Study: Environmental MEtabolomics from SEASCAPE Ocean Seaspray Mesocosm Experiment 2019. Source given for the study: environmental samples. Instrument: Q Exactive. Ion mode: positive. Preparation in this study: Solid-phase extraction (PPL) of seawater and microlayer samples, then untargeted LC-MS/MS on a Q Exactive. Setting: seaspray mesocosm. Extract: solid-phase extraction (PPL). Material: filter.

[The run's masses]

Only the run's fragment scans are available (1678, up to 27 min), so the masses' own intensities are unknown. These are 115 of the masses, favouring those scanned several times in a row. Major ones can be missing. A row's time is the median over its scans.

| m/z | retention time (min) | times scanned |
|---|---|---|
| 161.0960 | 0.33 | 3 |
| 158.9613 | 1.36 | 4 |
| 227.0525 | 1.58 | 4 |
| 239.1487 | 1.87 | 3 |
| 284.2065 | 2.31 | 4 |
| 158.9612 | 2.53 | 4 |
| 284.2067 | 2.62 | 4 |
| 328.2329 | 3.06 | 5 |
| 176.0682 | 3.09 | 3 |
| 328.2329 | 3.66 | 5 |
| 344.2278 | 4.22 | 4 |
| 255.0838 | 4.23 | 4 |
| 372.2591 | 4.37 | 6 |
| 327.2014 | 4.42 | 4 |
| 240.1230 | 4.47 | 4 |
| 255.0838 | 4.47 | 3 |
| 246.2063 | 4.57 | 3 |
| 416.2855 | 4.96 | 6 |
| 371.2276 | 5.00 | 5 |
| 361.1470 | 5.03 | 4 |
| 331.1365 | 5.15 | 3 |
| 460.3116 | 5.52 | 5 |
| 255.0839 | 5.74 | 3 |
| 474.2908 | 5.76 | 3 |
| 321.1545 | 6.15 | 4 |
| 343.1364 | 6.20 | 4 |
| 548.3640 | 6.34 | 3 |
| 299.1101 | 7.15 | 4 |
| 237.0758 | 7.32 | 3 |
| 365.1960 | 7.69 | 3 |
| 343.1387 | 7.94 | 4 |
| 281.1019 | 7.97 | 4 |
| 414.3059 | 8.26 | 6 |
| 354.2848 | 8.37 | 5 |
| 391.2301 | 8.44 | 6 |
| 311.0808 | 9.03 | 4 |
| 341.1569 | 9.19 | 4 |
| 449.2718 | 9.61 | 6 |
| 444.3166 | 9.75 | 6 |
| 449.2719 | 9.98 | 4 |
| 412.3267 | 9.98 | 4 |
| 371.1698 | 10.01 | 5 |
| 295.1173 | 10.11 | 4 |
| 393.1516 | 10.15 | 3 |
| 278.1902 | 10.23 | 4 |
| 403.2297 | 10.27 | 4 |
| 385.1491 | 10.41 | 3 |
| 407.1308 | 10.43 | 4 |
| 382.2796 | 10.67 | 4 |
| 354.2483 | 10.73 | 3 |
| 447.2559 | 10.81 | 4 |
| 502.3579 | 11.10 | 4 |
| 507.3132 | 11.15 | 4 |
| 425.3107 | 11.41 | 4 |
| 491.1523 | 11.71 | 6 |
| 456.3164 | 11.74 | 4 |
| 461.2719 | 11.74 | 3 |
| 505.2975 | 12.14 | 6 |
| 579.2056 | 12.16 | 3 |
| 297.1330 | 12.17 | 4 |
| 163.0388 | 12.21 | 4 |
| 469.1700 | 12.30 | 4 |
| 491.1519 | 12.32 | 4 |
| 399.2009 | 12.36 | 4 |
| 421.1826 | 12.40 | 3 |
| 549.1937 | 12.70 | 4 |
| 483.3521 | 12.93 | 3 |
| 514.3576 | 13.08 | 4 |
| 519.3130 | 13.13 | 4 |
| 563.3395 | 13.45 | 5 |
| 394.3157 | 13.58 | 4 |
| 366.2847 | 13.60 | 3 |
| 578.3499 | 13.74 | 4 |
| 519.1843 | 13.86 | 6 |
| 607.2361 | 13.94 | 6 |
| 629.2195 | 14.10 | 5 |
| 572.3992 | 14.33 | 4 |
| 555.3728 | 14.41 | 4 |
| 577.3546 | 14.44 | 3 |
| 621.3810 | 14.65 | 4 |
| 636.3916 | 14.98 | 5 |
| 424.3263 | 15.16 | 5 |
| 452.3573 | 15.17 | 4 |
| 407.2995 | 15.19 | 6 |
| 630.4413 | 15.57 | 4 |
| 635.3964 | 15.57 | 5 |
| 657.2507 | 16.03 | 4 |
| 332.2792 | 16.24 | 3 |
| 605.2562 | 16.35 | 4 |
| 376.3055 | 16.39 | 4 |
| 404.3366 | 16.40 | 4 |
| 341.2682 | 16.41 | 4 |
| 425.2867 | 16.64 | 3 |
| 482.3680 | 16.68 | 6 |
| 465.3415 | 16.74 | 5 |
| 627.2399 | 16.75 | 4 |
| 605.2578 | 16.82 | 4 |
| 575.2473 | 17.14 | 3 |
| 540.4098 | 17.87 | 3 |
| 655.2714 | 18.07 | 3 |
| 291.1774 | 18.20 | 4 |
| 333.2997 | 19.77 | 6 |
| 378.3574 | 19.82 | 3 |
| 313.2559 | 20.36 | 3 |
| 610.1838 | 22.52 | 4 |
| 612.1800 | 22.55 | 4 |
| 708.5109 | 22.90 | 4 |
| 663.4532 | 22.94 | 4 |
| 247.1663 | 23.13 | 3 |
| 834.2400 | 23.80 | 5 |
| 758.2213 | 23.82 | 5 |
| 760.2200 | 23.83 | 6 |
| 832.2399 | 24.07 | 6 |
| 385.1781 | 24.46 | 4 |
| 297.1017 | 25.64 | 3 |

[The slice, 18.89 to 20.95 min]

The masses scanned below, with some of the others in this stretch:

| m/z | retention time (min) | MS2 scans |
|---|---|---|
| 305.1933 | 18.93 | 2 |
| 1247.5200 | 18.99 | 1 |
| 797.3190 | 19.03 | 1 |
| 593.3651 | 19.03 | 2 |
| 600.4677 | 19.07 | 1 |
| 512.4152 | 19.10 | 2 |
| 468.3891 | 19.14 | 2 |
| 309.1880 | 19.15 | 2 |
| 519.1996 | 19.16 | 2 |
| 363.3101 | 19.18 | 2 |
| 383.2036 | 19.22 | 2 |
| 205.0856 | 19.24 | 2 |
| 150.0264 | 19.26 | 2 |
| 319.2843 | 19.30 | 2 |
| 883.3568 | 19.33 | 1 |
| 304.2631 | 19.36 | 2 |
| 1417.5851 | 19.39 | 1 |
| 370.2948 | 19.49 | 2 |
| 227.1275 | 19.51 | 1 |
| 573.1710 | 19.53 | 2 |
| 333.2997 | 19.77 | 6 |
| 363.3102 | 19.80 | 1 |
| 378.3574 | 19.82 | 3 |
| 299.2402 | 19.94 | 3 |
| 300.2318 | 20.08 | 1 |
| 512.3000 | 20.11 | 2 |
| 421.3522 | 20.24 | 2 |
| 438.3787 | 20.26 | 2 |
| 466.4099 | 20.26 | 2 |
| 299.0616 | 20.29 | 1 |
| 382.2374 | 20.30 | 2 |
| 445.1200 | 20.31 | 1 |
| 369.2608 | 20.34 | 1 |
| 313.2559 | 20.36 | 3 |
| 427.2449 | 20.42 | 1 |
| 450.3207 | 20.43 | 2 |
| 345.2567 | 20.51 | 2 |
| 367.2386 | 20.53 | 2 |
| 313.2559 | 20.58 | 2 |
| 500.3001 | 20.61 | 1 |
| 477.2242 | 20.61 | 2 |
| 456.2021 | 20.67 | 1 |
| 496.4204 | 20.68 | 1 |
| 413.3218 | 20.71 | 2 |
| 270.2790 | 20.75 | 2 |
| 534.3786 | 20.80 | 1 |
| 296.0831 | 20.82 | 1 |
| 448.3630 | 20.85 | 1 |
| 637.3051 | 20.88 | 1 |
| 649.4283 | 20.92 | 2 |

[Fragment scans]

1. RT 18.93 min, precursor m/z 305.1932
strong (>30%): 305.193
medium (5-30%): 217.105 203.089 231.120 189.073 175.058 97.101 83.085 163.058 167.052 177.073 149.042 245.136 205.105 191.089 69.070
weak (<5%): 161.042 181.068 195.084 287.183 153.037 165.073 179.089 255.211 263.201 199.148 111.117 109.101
Best ion formula, uncertain: C19H29OS+. Confidence 0.82.
Fragment ions:
  69.070 = C5H9+
  83.085 = C6H11+
  97.101 = C7H13+
  109.101 = C8H13+
  111.117 = C8H15+
  149.042 = C9H9S+
  153.037 = C8H9OS+
  161.042 = C10H9S+
  163.058 = C10H11S+
  165.073 = C10H13S+
  167.052 = C9H11OS+
  175.058 = C11H11S+
  177.073 = C11H13S+
  179.089 = C11H15S+
  181.068 = C10H13OS+
  189.073 = C12H13S+
  191.089 = C12H15S+
  195.084 = C11H15OS+
  199.148 = C15H19+
  203.089 = C13H15S+
  205.105 = C13H17S+
  217.105 = C14H17S+
  231.120 = C15H19S+
  245.136 = C16H21S+
  255.211 = C19H27+
  287.183 = C19H27S+
  305.193 = C19H29OS+ precursor

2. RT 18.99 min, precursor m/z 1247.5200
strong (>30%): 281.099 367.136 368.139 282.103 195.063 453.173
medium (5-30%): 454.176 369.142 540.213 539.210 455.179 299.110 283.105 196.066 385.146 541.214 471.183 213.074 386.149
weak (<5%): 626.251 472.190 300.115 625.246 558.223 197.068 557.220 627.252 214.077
Ion C56H86NaO29+, likely [M+Na]+ of C56H86O29; structure open. What was isolated is the M+2 isotope of that ion. Confidence 0.76.

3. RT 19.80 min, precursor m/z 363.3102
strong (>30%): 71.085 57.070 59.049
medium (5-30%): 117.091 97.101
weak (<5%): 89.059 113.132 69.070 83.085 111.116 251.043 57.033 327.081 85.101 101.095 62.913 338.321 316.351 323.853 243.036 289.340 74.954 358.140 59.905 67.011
Ion C20H43O5+, likely [M+H]+ of C20H42O5; structure open. Confidence 0.97. Likely class: Organooxygen compounds.
Fragment ions:
  57.070 = C4H9+
  59.049 = C3H7O+
  71.085 = C5H11+
  97.101 = C7H13+
  113.132 = C8H17+
  117.091 = C6H13O2+
Ranked candidates for C20H42O5 [M+H]+:
  CCCCC(CC)COCC(C)OCC(C)OCC(C)OCC(C)O (17%)
  CCCCCCCCOCC(C)OCC(C)OCC(C)OCC(C)O (14%)
  3,6,9,12-Tetraoxatetracosan-1-ol, CCCCCCCCCCCCOCCOCCOCCOCCO (7%)
  2-[2-[2-(2-octoxypropoxy)propoxy]propoxy]propan-1-ol, CCCCCCCCOC(C)COC(C)COC(C)COC(C)CO (4%)
  CCCCC(CC)COC(C)COC(C)COC(C)COC(C)CO (3%)
  something else (55%)

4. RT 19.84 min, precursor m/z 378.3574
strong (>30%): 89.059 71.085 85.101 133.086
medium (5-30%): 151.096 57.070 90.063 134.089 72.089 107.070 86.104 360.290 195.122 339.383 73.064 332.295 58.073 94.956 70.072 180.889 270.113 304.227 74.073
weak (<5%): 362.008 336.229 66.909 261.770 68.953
Ion C21H48NO4+, likely [M+NH4]+ of C21H44O4; structure open. Confidence 0.90. Likely class: Organooxygen compounds.
Fragment ions:
  57.070 = C4H9+
  71.085 = C5H11+
  73.064 = C4H9O+
  85.101 = C6H13+
  107.070 = C4H11O3+
  151.096 = C6H15O4+
Ranked candidates for C21H44O4 [M+NH4]+:
  2-[2-(2-pentadecoxyethoxy)ethoxy]ethanol, CCCCCCCCCCCCCCCOCCOCCOCCO (51%)
  something else (49%)

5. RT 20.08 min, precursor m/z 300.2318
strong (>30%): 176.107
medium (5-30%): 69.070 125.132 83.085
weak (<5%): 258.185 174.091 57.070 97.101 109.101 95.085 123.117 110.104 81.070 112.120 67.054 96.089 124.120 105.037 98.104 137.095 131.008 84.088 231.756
The ion is C20H30NO+. Confidence 0.97.
Fragment ions:
  69.070 = C5H9+
  83.085 = C6H11+
  125.132 = C9H17+
  176.107 = C11H14NO+

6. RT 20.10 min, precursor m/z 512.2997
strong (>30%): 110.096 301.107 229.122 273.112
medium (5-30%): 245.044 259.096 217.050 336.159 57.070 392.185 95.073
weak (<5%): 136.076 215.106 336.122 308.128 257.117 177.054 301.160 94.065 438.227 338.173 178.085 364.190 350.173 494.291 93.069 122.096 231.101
Precursor ion composition C30H42NO6+; no structure assigned.
Fragment ions:
  57.070 = C4H9+
  110.096 = C7H12N+
  136.076 = C8H10NO+
  217.050 = C12H9O4+
  229.122 = C15H17O2+
  245.044 = C13H9O5+
  259.096 = C15H15O4+
  273.112 = C16H17O4+
  301.107 = C17H17O5+
  336.159 = C21H22NO3+

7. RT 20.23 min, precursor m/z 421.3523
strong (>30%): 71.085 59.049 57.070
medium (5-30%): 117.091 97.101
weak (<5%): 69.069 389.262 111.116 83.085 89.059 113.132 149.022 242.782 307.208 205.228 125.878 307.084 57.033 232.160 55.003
Ion C23H49O6+, likely [M+H]+ of C23H48O6; structure open. Confidence 0.98. Likely class: Organooxygen compounds.
Fragment ions:
  57.070 = C4H9+
  59.049 = C3H7O+
  69.069 = C5H9+
  71.085 = C5H11+
  97.101 = C7H13+
  111.116 = C8H15+
  117.091 = C6H13O2+
Ranked candidates for C23H48O6 [M+H]+:
  CCCCCCCCOCC(C)OCC(C)OCC(C)OCC(C)OCC(C)O (in silico) (8%)
  CCCCCCCCOC(C)COC(C)COC(C)COC(C)COC(C)CO (6%)
  CCCCC(CC)COCC(C)OCC(C)OCC(C)OCC(C)OCC(C)O (in silico) (6%)
  CCCCC(CC)COC(C)COC(C)COC(C)COC(C)COC(C)CO (3%)
  something else (77%)

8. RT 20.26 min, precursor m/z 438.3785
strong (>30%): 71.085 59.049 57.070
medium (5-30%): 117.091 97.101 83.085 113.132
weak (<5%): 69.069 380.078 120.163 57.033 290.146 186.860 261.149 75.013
Comes out with scan 7, and together they fit one molecule, C23H48O6, as [M+H]+ there and [M+NH4]+ here. That would make the ion C23H52NO6+.
Fragment ions:
  57.070 = C4H9+
  59.049 = C3H7O+
  69.069 = C5H9+
  71.085 = C5H11+
  83.085 = C6H11+
  97.101 = C7H13+
  113.132 = C8H17+
  117.091 = C6H13O2+

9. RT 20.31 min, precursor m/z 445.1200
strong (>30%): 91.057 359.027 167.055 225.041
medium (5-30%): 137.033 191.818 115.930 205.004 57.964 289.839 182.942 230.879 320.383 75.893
Likely siloxane background ion. Confidence 0.65.

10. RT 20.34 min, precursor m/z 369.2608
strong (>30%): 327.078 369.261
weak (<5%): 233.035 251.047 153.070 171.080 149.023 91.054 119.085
The ion is C19H38NaO5+. Another ion of the same compound would help confirm this.

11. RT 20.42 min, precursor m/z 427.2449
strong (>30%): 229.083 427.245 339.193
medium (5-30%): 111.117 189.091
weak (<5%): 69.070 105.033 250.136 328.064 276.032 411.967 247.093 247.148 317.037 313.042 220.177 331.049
Best ion formula, uncertain: C24H36NaO5+. A better scan would help confirm this. Confidence 0.88.
Fragment ions:
  111.117 = C8H15+
  189.091 = C12H13O2+
  229.083 = C12H14NaO3+
  339.193 = C20H28NaO3+
  427.245 = C24H36NaO5+ precursor

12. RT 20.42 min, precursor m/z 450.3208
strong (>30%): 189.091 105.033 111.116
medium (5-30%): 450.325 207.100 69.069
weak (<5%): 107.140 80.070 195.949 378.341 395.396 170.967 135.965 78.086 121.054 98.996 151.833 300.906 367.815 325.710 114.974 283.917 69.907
Best ion formula, uncertain: C26H44NO5+. Confidence 0.79. Likely class: Benzene and substituted derivatives. A better scan would help confirm this.
Fragment ions:
  69.069 = C5H9+
  105.033 = C7H5O+
  111.116 = C8H15+
  189.091 = C12H13O2+
  450.325 = C26H44NO5+ precursor

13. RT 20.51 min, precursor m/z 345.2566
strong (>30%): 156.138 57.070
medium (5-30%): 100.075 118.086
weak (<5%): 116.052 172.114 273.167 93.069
Fragments with one fitting formula: 156.138 C9H18NO+, 118.086 C5H12NO2+, 100.075 C5H10NO+, 57.070 C4H9+. Candidate ion formulas, none certain: C18H37N2O2S+ 0.26.

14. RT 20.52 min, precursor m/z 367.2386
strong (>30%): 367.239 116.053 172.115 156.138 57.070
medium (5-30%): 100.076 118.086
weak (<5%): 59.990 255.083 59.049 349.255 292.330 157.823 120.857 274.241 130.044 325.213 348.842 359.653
Fragments with one fitting formula: 156.138 C9H18NO+, 118.086 C5H12NO2+, 100.076 C5H10NO+, 57.070 C4H9+.

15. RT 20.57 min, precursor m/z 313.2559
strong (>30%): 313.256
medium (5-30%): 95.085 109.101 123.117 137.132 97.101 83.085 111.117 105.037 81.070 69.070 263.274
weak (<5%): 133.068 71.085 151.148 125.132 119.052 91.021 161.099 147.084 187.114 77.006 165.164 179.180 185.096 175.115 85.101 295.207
Best ion formula, uncertain: C19H37OS+. Confidence 0.85.
Fragment ions:
  69.070 = C5H9+
  71.085 = C5H11+
  77.006 = C2H5OS+
  81.070 = C6H9+
  83.085 = C6H11+
  85.101 = C6H13+
  91.021 = C3H7OS+
  95.085 = C7H11+
  97.101 = C7H13+
  105.037 = C4H9OS+
  109.101 = C8H13+
  111.117 = C8H15+
  119.052 = C5H11OS+
  123.117 = C9H15+
  125.132 = C9H17+
  133.068 = C6H13OS+
  137.132 = C10H17+
  147.084 = C7H15OS+
  151.148 = C11H19+
  161.099 = C8H17OS+
  165.164 = C12H21+
  175.115 = C9H19OS+
  187.114 = C10H19OS+
  263.274 = C19H35+
  313.256 = C19H37OS+ precursor

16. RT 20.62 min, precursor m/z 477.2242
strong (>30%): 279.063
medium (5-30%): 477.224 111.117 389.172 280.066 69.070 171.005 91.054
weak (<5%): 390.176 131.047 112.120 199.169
Tentatively CC(C)C(=O)OCC(C)(C)C(OC(=O)c1ccccc1C(=O)OCc1ccccc1)C(C)C or a related isomer (C27H34O6, [M+Na]+). Confidence 0.56. Likely class: Benzene and substituted derivatives.
Fragment ions:
  69.070 = C5H9+
  91.054 = C7H7+
  111.117 = C8H15+
  279.063 = C15H12NaO4+
  389.172 = C23H26NaO4+
  477.224 = C27H34NaO6+ precursor

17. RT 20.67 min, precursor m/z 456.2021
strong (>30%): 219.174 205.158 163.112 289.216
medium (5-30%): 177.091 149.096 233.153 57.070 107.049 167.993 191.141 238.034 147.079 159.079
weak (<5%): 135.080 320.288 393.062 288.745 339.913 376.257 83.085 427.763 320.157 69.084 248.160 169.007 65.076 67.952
Ion C26H34NO2S2+, likely [M+H]+ of C26H33NO2S2; structure open. Confidence 0.73.
Fragment ions:
  57.070 = C4H9+
  83.085 = C6H11+
  107.049 = C7H7O+
  135.080 = C9H11O+
  147.079 = C10H11O+
  149.096 = C10H13O+
  163.112 = C11H15O+
  167.993 = C7H6NS2+
  177.091 = C11H13O2+
  205.158 = C14H21O+
  219.174 = C15H23O+
  233.153 = C15H21O2+
  238.034 = C11H12NOS2+
  289.216 = C19H29O2+

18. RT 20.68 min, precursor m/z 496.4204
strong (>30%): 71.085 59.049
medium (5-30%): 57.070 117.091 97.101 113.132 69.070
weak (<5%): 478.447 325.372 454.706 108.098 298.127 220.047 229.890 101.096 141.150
Ion C26H58NO7+, likely [M+NH4]+ of C26H54O7; structure open. Confidence 0.94. Likely class: Organooxygen compounds.
Fragment ions:
  57.070 = C4H9+
  59.049 = C3H7O+
  69.070 = C5H9+
  71.085 = C5H11+
  97.101 = C7H13+
  113.132 = C8H17+
  117.091 = C6H13O2+
Ranked candidates for C26H54O7 [M+NH4]+:
  CCCCCCCCOCC(C)OCC(C)OCC(C)OCC(C)OCC(C)OCC(C)O (in silico) (14%)
  CCCCC(CC)COCC(C)OCC(C)OCC(C)OCC(C)OCC(C)OCC(C)O (in silico) (6%)
  CCCCCCCCOC(C)COC(C)COC(C)COC(C)COC(C)COC(C)CO (4%)
  something else (76%)

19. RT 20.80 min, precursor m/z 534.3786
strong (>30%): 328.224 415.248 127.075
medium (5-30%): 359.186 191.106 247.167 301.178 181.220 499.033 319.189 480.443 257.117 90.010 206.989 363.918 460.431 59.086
Best ion formula, uncertain: C31H52NO6+. Another ion of the same compound would help confirm this. Confidence 0.73.
Fragment ions:
  59.086 = C4H11+
  127.075 = C7H11O2+
  191.106 = C12H15O2+
  257.117 = C16H17O3+
  319.189 = C19H27O4+

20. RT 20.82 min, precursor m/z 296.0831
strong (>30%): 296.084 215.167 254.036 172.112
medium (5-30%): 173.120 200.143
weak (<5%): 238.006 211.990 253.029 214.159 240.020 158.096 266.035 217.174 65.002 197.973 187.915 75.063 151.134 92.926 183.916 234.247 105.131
Precursor loses C3H6 to 254.036.

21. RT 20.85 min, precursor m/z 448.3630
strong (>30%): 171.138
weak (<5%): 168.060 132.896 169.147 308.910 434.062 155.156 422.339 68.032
The ion is C24H50NO6+. A better scan would help confirm this. Confidence 0.97.
Fragment ions:
  171.138 = C10H19O2+

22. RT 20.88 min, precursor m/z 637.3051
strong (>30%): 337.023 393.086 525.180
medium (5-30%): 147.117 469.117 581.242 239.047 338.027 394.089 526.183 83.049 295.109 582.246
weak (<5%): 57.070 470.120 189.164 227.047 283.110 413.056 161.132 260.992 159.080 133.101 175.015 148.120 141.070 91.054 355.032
Ion C33H51O8P2+, likely [M+H]+ of C33H50O8P2; structure open. Confidence 0.80. Likely class: Organic phosphoric acids and derivatives.
Fragment ions:
  57.070 = C4H9+
  83.049 = C5H7O+
  147.117 = C11H15+
  239.047 = C11H12O4P+
  295.109 = C15H20O4P+
  337.023 = C11H15O8P2+
  393.086 = C15H23O8P2+
  469.117 = C21H27O8P2+
  525.180 = C25H35O8P2+
  581.242 = C29H43O8P2+
Ranked candidates for C33H50O8P2 [M+H]+:
  CC(C)(C)c1ccc(OP2(=O)OCC3(CO2)COP(=O)(Oc2ccc(C(C)(C)C)cc2C(C)(C)C)OC3)c(C(C)(C)C)c1 (48%)
  something else (52%)

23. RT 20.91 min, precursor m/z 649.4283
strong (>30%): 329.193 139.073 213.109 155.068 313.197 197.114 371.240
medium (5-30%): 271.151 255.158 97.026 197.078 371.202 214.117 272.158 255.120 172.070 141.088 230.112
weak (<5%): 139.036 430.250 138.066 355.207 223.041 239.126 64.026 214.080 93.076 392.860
Best ion formula, uncertain: C35H62NaO9+. Confidence 0.53.
Fragment ions:
  97.026 = C3H6NaO2+
  139.036 = C5H8NaO3+
  139.073 = C6H12NaO2+
  141.088 = C6H14NaO2+
  155.068 = C6H12NaO3+
  197.078 = C8H14NaO4+
  197.114 = C9H18NaO3+
  213.109 = C9H18NaO4+
  255.120 = C11H20NaO5+
  255.158 = C14H23O4+
  271.151 = C12H24NaO5+
  313.197 = C15H30NaO5+
  329.193 = C15H30NaO6+
  371.202 = C17H32NaO7+
  371.240 = C18H36NaO6+

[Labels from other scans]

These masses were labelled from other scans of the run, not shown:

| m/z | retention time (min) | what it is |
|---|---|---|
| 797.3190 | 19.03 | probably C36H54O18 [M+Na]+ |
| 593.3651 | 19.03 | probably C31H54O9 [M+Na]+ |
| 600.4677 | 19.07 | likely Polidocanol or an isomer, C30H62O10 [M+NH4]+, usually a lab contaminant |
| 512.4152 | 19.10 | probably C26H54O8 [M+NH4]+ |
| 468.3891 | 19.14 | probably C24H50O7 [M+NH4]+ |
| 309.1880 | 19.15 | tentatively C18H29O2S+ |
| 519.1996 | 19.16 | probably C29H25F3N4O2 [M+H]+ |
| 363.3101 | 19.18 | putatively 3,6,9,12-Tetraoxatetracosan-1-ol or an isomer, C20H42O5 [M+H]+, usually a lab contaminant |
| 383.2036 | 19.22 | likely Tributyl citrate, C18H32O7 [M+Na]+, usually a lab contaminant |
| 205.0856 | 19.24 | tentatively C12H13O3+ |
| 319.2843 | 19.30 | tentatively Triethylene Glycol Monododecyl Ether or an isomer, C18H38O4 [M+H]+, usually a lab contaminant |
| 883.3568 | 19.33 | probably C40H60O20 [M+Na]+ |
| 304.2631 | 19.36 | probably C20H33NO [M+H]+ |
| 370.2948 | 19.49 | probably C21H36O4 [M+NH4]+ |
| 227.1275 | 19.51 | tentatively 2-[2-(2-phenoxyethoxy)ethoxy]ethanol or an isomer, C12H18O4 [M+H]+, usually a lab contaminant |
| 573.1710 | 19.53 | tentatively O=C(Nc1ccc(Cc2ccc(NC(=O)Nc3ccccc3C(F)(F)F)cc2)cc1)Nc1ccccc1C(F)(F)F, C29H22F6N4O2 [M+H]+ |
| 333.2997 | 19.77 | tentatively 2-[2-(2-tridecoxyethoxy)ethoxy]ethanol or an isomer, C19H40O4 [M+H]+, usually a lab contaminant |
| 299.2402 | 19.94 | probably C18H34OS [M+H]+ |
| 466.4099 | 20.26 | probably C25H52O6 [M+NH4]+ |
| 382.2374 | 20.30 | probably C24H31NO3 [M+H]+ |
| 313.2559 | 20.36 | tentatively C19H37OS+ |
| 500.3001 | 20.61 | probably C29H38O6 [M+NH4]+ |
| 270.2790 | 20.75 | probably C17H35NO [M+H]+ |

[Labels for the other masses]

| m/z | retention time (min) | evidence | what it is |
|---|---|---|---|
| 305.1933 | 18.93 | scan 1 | tentatively C19H29OS+ |
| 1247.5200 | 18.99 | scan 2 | perhaps an isotope peak of C56H86NaO29+ |
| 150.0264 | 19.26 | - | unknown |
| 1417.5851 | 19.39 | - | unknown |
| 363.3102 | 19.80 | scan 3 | probably C20H42O5 [M+H]+ |
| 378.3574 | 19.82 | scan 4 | probably C21H44O4 [M+NH4]+ |
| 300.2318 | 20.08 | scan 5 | C20H30NO+ |
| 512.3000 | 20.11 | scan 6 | C30H42NO6+ |
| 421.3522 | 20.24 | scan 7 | probably C23H48O6 [M+H]+ |
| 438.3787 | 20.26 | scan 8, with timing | probably [M+NH4]+ of the molecule that gives 421.3522 (C23H48O6) |
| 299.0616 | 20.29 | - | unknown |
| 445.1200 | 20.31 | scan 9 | probably a siloxane background ion |
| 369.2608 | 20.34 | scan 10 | probably C19H38NaO5+ |
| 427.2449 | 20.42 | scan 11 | tentatively C24H36NaO5+ |
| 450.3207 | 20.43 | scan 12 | tentatively C26H44NO5+ |
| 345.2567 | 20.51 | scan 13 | unknown |
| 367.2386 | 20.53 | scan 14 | unknown |
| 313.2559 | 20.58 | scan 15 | tentatively C19H37OS+ |
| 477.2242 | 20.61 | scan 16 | tentatively CC(C)C(=O)OCC(C)(C)C(OC(=O)c1ccccc1C(=O)OCc1ccccc1)C(C)C or an isomer, C27H34O6 [M+Na]+, usually a lab contaminant |
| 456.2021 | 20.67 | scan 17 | probably C26H33NO2S2 [M+H]+ |
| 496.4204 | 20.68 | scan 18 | probably C26H54O7 [M+NH4]+ |
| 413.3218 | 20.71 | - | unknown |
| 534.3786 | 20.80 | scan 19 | tentatively C31H52NO6+ |
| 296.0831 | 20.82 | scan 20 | unknown |
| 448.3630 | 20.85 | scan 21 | probably C24H50NO6+ |
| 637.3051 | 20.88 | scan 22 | probably C33H50O8P2 [M+H]+ |
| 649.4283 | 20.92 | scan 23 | tentatively C35H62NaO9+ |

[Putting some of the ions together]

- At 20.24 min, 2 masses probably come from one molecule, C23H48O6: 421.3522 [M+H]+ and 438.3787 [M+NH4]+.